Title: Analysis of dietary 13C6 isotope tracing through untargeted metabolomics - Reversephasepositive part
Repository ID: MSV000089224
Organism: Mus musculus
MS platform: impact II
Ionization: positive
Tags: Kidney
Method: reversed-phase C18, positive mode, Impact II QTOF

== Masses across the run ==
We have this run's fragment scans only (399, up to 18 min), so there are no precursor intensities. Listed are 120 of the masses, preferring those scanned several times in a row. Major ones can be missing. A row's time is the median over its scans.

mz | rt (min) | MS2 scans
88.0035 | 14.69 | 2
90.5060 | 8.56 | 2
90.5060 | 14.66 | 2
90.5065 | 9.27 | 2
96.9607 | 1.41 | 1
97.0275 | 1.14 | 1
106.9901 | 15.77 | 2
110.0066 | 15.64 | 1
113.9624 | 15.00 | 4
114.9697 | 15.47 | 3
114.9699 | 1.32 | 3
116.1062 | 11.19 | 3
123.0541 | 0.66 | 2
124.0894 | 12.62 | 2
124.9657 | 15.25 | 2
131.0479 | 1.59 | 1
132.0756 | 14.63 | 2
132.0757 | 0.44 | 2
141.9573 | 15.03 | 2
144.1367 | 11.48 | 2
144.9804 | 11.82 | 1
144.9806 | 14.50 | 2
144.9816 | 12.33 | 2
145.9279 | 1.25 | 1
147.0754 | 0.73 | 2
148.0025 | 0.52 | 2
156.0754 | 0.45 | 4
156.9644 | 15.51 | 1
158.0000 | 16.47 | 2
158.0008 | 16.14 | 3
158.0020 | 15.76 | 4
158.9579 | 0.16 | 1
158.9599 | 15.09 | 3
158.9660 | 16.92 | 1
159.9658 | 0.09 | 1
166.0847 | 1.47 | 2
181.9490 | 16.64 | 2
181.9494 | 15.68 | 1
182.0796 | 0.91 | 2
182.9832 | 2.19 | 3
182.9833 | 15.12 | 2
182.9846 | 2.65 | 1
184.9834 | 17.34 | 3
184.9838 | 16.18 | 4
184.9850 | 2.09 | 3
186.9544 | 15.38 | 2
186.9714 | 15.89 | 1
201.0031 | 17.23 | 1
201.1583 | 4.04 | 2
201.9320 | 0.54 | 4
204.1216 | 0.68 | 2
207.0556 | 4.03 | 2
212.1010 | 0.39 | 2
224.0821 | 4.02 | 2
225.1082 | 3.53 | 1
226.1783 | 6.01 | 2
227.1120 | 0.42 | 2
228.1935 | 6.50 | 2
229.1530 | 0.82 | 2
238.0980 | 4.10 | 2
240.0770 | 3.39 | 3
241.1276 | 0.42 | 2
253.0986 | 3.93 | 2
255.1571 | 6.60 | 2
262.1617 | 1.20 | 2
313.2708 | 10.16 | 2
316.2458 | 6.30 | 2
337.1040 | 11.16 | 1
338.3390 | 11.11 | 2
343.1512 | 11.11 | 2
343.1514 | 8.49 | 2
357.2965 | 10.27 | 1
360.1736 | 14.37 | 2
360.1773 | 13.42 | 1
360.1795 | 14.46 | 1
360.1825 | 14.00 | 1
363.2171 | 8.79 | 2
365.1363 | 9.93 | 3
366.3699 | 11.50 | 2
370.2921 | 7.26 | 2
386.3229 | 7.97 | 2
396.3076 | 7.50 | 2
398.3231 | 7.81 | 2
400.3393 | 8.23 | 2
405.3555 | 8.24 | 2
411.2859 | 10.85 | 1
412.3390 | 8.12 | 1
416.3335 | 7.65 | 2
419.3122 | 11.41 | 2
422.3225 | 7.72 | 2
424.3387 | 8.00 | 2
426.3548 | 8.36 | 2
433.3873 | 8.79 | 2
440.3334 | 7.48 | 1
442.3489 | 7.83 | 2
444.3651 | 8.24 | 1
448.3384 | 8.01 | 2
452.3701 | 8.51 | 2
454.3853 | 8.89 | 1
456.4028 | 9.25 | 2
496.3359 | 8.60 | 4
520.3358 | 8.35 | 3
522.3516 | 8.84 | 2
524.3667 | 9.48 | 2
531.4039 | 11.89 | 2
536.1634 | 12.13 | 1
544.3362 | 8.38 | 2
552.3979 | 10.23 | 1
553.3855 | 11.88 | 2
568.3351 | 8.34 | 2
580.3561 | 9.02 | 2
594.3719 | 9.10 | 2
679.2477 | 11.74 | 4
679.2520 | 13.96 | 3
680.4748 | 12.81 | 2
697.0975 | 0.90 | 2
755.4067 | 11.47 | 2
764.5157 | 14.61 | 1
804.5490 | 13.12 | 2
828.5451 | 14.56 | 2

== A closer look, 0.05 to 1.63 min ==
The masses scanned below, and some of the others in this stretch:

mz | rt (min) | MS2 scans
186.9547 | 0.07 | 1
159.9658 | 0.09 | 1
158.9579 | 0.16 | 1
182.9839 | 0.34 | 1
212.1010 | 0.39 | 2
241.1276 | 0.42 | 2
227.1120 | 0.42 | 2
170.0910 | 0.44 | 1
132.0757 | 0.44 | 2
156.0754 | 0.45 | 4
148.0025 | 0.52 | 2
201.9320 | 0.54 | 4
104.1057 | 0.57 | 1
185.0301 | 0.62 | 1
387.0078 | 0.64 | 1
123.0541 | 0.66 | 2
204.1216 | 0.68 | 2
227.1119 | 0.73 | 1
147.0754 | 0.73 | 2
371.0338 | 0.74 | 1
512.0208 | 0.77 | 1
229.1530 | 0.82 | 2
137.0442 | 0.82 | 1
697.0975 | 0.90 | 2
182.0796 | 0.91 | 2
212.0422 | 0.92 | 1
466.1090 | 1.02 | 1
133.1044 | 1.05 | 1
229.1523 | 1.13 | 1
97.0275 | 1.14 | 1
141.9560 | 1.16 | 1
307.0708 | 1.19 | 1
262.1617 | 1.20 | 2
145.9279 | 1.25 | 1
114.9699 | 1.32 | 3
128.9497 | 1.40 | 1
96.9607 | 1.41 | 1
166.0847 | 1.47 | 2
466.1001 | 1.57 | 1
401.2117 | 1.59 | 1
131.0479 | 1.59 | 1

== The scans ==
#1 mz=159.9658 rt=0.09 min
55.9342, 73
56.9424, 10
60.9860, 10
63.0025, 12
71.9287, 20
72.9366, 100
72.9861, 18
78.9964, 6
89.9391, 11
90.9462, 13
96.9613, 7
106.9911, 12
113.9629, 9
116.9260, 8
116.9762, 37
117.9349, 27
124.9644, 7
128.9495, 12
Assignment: Likely inorganic or metal-containing ion. (p = 0.80)

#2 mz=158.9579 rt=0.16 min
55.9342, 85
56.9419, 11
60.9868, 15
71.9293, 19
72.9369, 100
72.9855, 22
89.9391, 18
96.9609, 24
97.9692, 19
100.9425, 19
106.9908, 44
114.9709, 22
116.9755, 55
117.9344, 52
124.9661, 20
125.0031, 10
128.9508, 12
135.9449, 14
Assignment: Likely inorganic or metal-containing ion. (p = 0.80)

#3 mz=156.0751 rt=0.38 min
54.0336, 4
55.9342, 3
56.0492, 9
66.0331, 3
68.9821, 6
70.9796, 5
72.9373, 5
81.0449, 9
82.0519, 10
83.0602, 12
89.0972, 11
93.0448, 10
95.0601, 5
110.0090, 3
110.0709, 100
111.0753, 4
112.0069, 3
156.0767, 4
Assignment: Level 3: C6H9N3O2 | [M+H]+ | histidine or isomer | NC(Cc1cnc[nH]1)C(=O)O.
Fragment ions:
- 156.0767 = C6H10N3O2+ precursor
- 110.0709 = C5H8N3+ (CH2O2 lost)
- 95.0601 = C5H7N2+ (CH3NO2 lost)
- 93.0448 = C5H5N2+ (CH5NO2 lost)
- 83.0602 = C4H7N2+ (C2H3NO2 lost)
- 81.0449 = C4H5N2+ (C2H5NO2 lost)
- 56.0492 = C3H6N+
- 54.0336 = C3H4N+

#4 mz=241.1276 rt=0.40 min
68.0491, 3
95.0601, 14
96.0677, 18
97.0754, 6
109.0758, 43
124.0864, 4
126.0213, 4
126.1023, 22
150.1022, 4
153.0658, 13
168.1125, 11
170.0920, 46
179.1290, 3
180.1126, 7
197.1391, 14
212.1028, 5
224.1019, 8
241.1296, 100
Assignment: [M+H]+, C10H16N4O3, Cn1cncc1CC(N=C(O)CCN)C(=O)O, Anserine [level 2].
Fragment ions:
- 241.1296 = C10H17N4O3+ precursor
- 224.1019 = C10H14N3O3+ (NH3 lost)
- 212.1028 = C9H14N3O3+ (CH3N lost)
- 197.1391 = C9H17N4O+ (CO2 lost)
- 180.1126 = C9H14N3O+ (CH3NO2 lost)
- 179.1290 = C9H15N4+ (CH2O3 lost)
- 170.0920 = C7H12N3O2+ (C3H5NO lost)
- 168.1125 = C8H14N3O+ (C2H3NO2 lost)
- 153.0658 = C7H9N2O2+ (C3H8N2O lost)
- 150.1022 = C8H12N3+ (C2H5NO3 lost)
- 126.1023 = C6H12N3+
- 124.0864 = C6H10N3+
- 109.0758 = C6H9N2+
- 97.0754 = C5H9N2+
- 95.0601 = C5H7N2+
- 68.0491 = C4H6N+

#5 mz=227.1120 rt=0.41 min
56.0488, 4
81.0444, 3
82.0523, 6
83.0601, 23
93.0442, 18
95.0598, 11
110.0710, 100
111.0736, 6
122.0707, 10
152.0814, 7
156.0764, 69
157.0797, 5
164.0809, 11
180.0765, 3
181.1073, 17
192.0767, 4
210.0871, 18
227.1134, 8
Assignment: Putatively Carnosine (C9H14N4O3, [M+H]+): NCCC(=O)NC(Cc1c[nH]cn1)C(=O)O. Class: Organic acids and derivatives / Peptidomimetics.
Fragment ions:
- 227.1134 = C9H15N4O3+ precursor
- 210.0871 = C9H12N3O3+ (NH3 lost)
- 192.0767 = C9H10N3O2+ (H2O + NH3 lost)
- 181.1073 = C8H13N4O+ (CH2O2 lost)
- 180.0765 = C8H10N3O2+ (CH5NO lost)
- 164.0809 = C8H10N3O+ (CH5NO2 lost)
- 156.0764 = C6H10N3O2+ (C3H5NO lost)
- 152.0814 = C7H10N3O+ (C2H5NO2 lost)
- 122.0707 = C6H8N3+
- 110.0710 = C5H8N3+ histidine immonium
- 95.0598 = C5H7N2+
- 93.0442 = C5H5N2+
- 83.0601 = C4H7N2+
- 81.0444 = C4H5N2+
- 56.0488 = C3H6N+

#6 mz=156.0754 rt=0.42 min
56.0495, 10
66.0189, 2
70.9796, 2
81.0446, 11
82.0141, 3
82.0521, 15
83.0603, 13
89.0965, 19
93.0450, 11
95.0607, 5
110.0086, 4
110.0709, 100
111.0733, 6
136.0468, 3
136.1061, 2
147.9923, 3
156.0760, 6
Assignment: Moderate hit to histidine, c1nc[nH]c1CC(N)C(=O)O; C6H9N3O2 as [M+H]+. The formula is firmer than the structure.
Fragment ions:
- 156.0760 = C6H10N3O2+ precursor
- 110.0709 = C5H8N3+ (CH2O2 lost)
- 95.0607 = C5H7N2+ (CH3NO2 lost)
- 93.0450 = C5H5N2+ (CH5NO2 lost)
- 83.0603 = C4H7N2+ (C2H3NO2 lost)
- 81.0446 = C4H5N2+ (C2H5NO2 lost)
- 56.0495 = C3H6N+

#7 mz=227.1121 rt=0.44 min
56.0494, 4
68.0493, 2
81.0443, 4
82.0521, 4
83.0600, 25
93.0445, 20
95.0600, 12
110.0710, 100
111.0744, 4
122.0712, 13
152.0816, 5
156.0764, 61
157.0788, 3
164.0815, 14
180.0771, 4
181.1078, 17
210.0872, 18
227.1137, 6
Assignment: [M+H]+, C9H14N4O3, NCCC(=O)NC(Cc1c[nH]cn1)C(=O)O, Carnosine [level 2]. Belongs to Peptidomimetics.
Fragment ions:
- 227.1137 = C9H15N4O3+ precursor
- 210.0872 = C9H12N3O3+ (NH3 lost)
- 181.1078 = C8H13N4O+ (CH2O2 lost)
- 180.0771 = C8H10N3O2+ (CH5NO lost)
- 164.0815 = C8H10N3O+ (CH5NO2 lost)
- 156.0764 = C6H10N3O2+ (C3H5NO lost)
- 152.0816 = C7H10N3O+ (C2H5NO2 lost)
- 122.0712 = C6H8N3+
- 110.0710 = C5H8N3+ histidine immonium
- 95.0600 = C5H7N2+
- 93.0445 = C5H5N2+
- 83.0600 = C4H7N2+
- 81.0443 = C4H5N2+
- 68.0493 = C4H6N+
- 56.0494 = C3H6N+

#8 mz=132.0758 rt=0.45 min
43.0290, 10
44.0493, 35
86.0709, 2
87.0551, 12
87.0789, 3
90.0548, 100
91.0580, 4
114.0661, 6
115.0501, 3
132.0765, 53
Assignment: C4H10N3O2+; most likely C4H9N3O2 as [M+H]+. No structure assigned. (p = 0.96). Likely class: Carboxylic acids and derivatives.
Candidates for C4H9N3O2 [M+H]+, with the chance of each:
- Creatine, CN(CC(=O)O)C(=N)N, p=42%
- something else, p=58%
Fragment ions:
- 132.0765 = C4H10N3O2+ precursor
- 114.0661 = C4H8N3O+ (H2O lost)
- 90.0548 = C3H8NO2+ (CH2N2 lost)
- 87.0551 = C3H7N2O+ (CH3NO lost)
- 44.0493 = C2H6N+ (C2H4N2O2 lost)

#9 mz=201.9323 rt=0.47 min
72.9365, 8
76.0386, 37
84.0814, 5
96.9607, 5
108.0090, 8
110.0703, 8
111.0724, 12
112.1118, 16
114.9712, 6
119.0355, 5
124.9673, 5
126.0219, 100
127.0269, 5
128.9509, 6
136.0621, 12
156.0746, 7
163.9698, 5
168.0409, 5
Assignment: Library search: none. No formula scored well.

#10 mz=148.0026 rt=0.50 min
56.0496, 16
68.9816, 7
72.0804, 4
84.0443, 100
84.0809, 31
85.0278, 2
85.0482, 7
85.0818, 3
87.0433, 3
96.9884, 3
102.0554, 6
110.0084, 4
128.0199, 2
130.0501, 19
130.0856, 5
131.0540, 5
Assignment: Tentative composition C2H7NNaO3S+. Another ion of the same compound would help confirm this. Some main peaks are unassigned, so the spectrum may be mixed.

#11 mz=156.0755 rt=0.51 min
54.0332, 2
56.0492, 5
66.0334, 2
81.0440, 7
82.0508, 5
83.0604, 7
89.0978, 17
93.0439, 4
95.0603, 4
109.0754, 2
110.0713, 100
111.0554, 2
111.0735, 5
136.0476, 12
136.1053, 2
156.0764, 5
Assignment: Tentative: histidine (C6H9N3O2, [M+H]+), C(c1cnc[nH]1)C(N)C(=O)O, or a close isomer. Belongs to Organic acids and derivatives / Carboxylic acids and derivatives.
Fragment ions:
- 156.0764 = C6H10N3O2+ precursor
- 111.0554 = C5H7N2O+ (CH3NO lost)
- 110.0713 = C5H8N3+ (CH2O2 lost)
- 95.0603 = C5H7N2+ (CH3NO2 lost)
- 93.0439 = C5H5N2+ (CH5NO2 lost)
- 83.0604 = C4H7N2+ (C2H3NO2 lost)
- 81.0440 = C4H5N2+ (C2H5NO2 lost)
- 56.0492 = C3H6N+

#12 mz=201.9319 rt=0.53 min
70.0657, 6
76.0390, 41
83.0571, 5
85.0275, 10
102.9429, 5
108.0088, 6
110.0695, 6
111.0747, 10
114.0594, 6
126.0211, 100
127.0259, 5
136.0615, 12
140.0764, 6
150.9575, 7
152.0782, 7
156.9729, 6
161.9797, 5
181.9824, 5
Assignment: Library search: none. No formula scored well.

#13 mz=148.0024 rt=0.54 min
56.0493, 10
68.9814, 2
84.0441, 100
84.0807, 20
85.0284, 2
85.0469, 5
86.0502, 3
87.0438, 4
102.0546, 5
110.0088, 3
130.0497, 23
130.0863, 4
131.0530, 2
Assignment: Tentative composition C2H7NNaO3S+. The call may need more than this one scan. Some main peaks are unassigned, so the spectrum may be mixed.

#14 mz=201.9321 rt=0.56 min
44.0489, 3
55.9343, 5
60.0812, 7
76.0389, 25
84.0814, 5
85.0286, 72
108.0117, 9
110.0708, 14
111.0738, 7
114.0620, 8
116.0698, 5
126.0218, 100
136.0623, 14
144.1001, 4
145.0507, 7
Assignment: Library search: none. No formula scored well.

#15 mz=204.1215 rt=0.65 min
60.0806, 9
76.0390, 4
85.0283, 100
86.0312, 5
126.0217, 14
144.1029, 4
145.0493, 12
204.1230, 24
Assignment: Level 2: Acetylcarnitine | C9H18NO4 | [M]+ | CC(=O)OC(CC(=O)O)C[N+](C)(C)C Shorthand CAR 2:0.
Fragment ions:
- 204.1230 = C9H18NO4+ precursor
- 145.0493 = C6H9O4+ (C3H9N lost)
- 85.0283 = C4H5O2+ acylcarnitine marker
- 60.0806 = C3H10N+ protonated trimethylamine

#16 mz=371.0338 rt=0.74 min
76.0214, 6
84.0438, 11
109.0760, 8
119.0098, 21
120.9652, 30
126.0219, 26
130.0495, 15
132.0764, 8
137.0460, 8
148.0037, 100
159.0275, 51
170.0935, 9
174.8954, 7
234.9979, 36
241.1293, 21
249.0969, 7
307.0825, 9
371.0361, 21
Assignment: Likely Inosine-5'-monophosphate, O=c1nc[nH]c2c1ncn2C1OC(COP(=O)(O)O)C(O)C1O (C10H13N4O8P, [M+Na]+). (p = 0.81). Likely class: Purine nucleotides.
Candidates for C10H13N4O8P [M+Na]+, with the chance of each:
- Inosine-5'-monophosphate, O=c1nc[nH]c2c1ncn2C1OC(COP(=O)(O)O)C(O)C1O, p=81%
- inosine 3'-monophosphate, O=P(O)(O)OC1C(CO)OC(n2cnc3c(O)ncnc32)C1O, p=6%
- Inosine 2'-phosphate, O=c1nc[nH]c2c1ncn2C1OC(CO)C(O)C1OP(=O)(O)O, p=5%
- something else, p=8%
Fragment ions:
- 371.0361 = C10H13N4NaO8P+ precursor
- 137.0460 = C5H5N4O+
- 132.0764 = C4H10N3O2+
- 119.0098 = C5H4NaO2+
- 109.0760 = C6H9N2+
- 84.0438 = C4H6NO+

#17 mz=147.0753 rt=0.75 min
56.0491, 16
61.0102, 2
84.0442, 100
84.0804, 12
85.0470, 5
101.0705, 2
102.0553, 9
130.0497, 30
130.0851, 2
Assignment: Glutamine, C5H10N2O3, [M+H]+, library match (level 2). SMILES NC(=O)CCC(N)C(=O)O.
Fragment ions:
- 130.0497 = C5H8NO3+ (NH3 lost)
- 102.0553 = C4H8NO2+ (CH3NO lost)
- 101.0705 = C4H9N2O+ (CH2O2 lost)
- 84.0442 = C4H6NO+ (CH5NO2 lost)
- 56.0491 = C3H6N+ (C2H5NO3 lost)

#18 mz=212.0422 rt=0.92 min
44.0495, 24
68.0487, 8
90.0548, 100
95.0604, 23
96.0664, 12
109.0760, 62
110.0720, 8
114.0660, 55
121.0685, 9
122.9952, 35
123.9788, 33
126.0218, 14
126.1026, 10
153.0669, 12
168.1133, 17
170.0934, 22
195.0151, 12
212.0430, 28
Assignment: [M+H]+ of C4H10N3O5P; a weak lead is Phosphocreatine, CN(CC(=O)O)C(=N)NP(=O)(O)O or something close to it. (p = 0.57).
Fragment ions:
- 212.0430 = C4H11N3O5P+ precursor
- 195.0151 = C4H8N2O5P+ (NH3 lost)
- 123.9788 = CH3NO4P+ (C3H8N2O lost)
- 114.0660 = C4H8N3O+ (H3PO4 lost)
- 90.0548 = C3H8NO2+
- 68.0487 = C4H6N+
- 44.0495 = C2H6N+

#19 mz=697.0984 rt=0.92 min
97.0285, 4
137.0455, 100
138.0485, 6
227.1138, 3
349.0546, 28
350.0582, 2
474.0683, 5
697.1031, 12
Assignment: Ion formula C20H27N8O16P2+; adduct and structure open. (p = 0.99). Likely class: Purine nucleotides.
Fragment ions:
- 697.1031 = C20H27N8O16P2+ precursor
- 137.0455 = C5H5N4O+
- 97.0285 = C5H5O2+

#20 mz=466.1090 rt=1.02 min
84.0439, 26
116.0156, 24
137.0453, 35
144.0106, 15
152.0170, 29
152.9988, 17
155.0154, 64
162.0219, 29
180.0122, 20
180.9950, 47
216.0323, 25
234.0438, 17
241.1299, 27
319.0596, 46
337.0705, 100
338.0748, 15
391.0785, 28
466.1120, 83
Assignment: C16H24N3O11S+; most likely C16H23N3O11S as [M+H]+. No structure assigned. (p = 0.83). Likely class: Carboxylic acids and derivatives.
Fragment ions:
- 466.1120 = C16H24N3O11S+ precursor
- 391.0785 = C14H19N2O9S+ (C2H5NO2 lost)
- 337.0705 = C11H17N2O8S+
- 319.0596 = C11H15N2O7S+
- 241.1299 = C12H19NO4+•
- 216.0323 = C8H10NO4S+
- 180.9950 = C8H5O3S+
- 162.0219 = C5H8NO3S+
- 155.0154 = C7H7O2S+
- 152.9988 = C5H3N3OS+•
- 152.0170 = C7H6NOS+
- 144.0106 = C5H6NO2S+
- 116.0156 = C4H6NOS+
- 84.0439 = C4H6NO+

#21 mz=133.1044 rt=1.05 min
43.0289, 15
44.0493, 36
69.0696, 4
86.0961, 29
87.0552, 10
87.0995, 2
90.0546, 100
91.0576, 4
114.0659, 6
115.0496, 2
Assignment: C6H14NO2+; most likely C6H13NO2 as [M+H]+. No structure assigned. (p = 0.86) Likely class: Carboxylic acids and derivatives. What was isolated is the M+1 isotope of that ion.

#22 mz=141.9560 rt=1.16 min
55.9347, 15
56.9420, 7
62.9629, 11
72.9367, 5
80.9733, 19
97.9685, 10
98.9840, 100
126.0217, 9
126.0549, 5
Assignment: Likely inorganic or metal-containing ion. (p = 0.65)

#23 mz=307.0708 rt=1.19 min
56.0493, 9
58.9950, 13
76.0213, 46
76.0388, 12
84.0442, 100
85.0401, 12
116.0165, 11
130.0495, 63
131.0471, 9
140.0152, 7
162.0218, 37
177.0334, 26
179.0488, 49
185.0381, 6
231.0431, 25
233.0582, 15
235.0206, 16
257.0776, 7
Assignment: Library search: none. No formula scored well.

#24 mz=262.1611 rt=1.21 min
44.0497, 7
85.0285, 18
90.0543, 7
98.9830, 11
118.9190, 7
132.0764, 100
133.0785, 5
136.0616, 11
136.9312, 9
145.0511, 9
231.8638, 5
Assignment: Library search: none. No formula scored well.

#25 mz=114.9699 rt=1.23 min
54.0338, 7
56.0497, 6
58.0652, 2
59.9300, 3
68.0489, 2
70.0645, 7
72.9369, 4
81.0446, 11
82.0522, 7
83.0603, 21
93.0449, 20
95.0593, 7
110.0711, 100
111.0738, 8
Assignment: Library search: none. No formula scored well.

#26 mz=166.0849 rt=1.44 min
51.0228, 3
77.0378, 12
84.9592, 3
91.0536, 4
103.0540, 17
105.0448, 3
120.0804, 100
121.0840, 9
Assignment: Level 2: Phenylalanine | C9H11NO2 | [M+H]+ | NC(Cc1ccccc1)C(=O)O. Belongs to Organic acids and derivatives / Carboxylic acids and derivatives.
Fragment ions:
- 120.0804 = C8H10N+ (CH2O2 lost)
- 103.0540 = C8H7+ (CH5NO2 lost)
- 91.0536 = C7H7+ (C2H5NO2 lost)
- 77.0378 = C6H5+ (C3H7NO2 lost)

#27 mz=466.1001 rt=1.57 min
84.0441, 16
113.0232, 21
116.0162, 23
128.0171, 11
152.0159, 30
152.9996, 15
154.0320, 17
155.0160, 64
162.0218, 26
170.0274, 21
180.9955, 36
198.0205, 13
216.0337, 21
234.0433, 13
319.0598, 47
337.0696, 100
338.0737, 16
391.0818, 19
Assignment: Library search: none. No formula scored well.

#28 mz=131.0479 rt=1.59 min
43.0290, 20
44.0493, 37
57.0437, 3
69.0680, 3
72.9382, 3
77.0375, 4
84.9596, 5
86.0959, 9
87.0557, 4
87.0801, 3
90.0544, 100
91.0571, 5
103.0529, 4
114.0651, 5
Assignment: Tentative composition C9H7O+. The call may need more than this one scan. Some main peaks are unassigned, so the spectrum may be mixed.

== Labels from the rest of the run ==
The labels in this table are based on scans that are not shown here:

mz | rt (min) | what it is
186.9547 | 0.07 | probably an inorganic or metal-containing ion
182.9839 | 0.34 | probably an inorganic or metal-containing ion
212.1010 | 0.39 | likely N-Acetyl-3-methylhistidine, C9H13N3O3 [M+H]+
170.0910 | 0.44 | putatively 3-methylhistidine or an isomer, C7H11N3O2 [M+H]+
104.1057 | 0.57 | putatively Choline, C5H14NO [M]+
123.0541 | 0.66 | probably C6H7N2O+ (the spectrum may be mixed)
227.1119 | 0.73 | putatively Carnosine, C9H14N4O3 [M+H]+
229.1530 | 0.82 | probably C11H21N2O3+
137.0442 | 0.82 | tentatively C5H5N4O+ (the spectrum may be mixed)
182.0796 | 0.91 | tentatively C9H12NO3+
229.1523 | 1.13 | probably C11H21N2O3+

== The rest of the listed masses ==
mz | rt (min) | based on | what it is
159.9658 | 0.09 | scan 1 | probably an inorganic or metal-containing ion
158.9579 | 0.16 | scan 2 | probably an inorganic or metal-containing ion
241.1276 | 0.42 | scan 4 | putatively Anserine, C10H16N4O3 [M+H]+
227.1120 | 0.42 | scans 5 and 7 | putatively Carnosine, C9H14N4O3 [M+H]+
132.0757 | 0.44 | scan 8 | probably C4H9N3O2 [M+H]+
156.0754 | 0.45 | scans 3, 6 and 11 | tentatively histidine or an isomer, C6H9N3O2 [M+H]+
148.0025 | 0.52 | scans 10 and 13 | tentatively C2H7NNaO3S+ (the spectrum may be mixed)
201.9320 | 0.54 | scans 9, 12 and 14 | unknown
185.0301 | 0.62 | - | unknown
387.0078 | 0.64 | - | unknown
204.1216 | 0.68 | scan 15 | putatively Acetylcarnitine, C9H18NO4 [M]+
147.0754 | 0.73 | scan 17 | putatively Glutamine, C5H10N2O3 [M+H]+
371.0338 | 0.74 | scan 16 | likely Inosine-5'-monophosphate, C10H13N4O8P [M+Na]+
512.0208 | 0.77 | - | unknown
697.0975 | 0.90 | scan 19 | C20H27N8O16P2+
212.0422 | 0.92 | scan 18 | tentatively Phosphocreatine or an isomer, C4H10N3O5P [M+H]+
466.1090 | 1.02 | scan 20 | probably C16H23N3O11S [M+H]+
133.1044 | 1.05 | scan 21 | perhaps an isotope peak of C6H14NO2+
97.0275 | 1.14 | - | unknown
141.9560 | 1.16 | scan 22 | probably an inorganic or metal-containing ion
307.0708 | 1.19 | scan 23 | unknown
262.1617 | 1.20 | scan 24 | unknown
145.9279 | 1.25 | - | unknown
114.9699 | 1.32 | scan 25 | unknown
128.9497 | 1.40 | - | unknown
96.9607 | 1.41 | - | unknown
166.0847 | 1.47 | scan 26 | putatively Phenylalanine, C9H11NO2 [M+H]+
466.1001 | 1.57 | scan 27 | unknown
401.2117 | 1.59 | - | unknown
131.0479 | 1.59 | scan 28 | tentatively C9H7O+ (the spectrum may be mixed)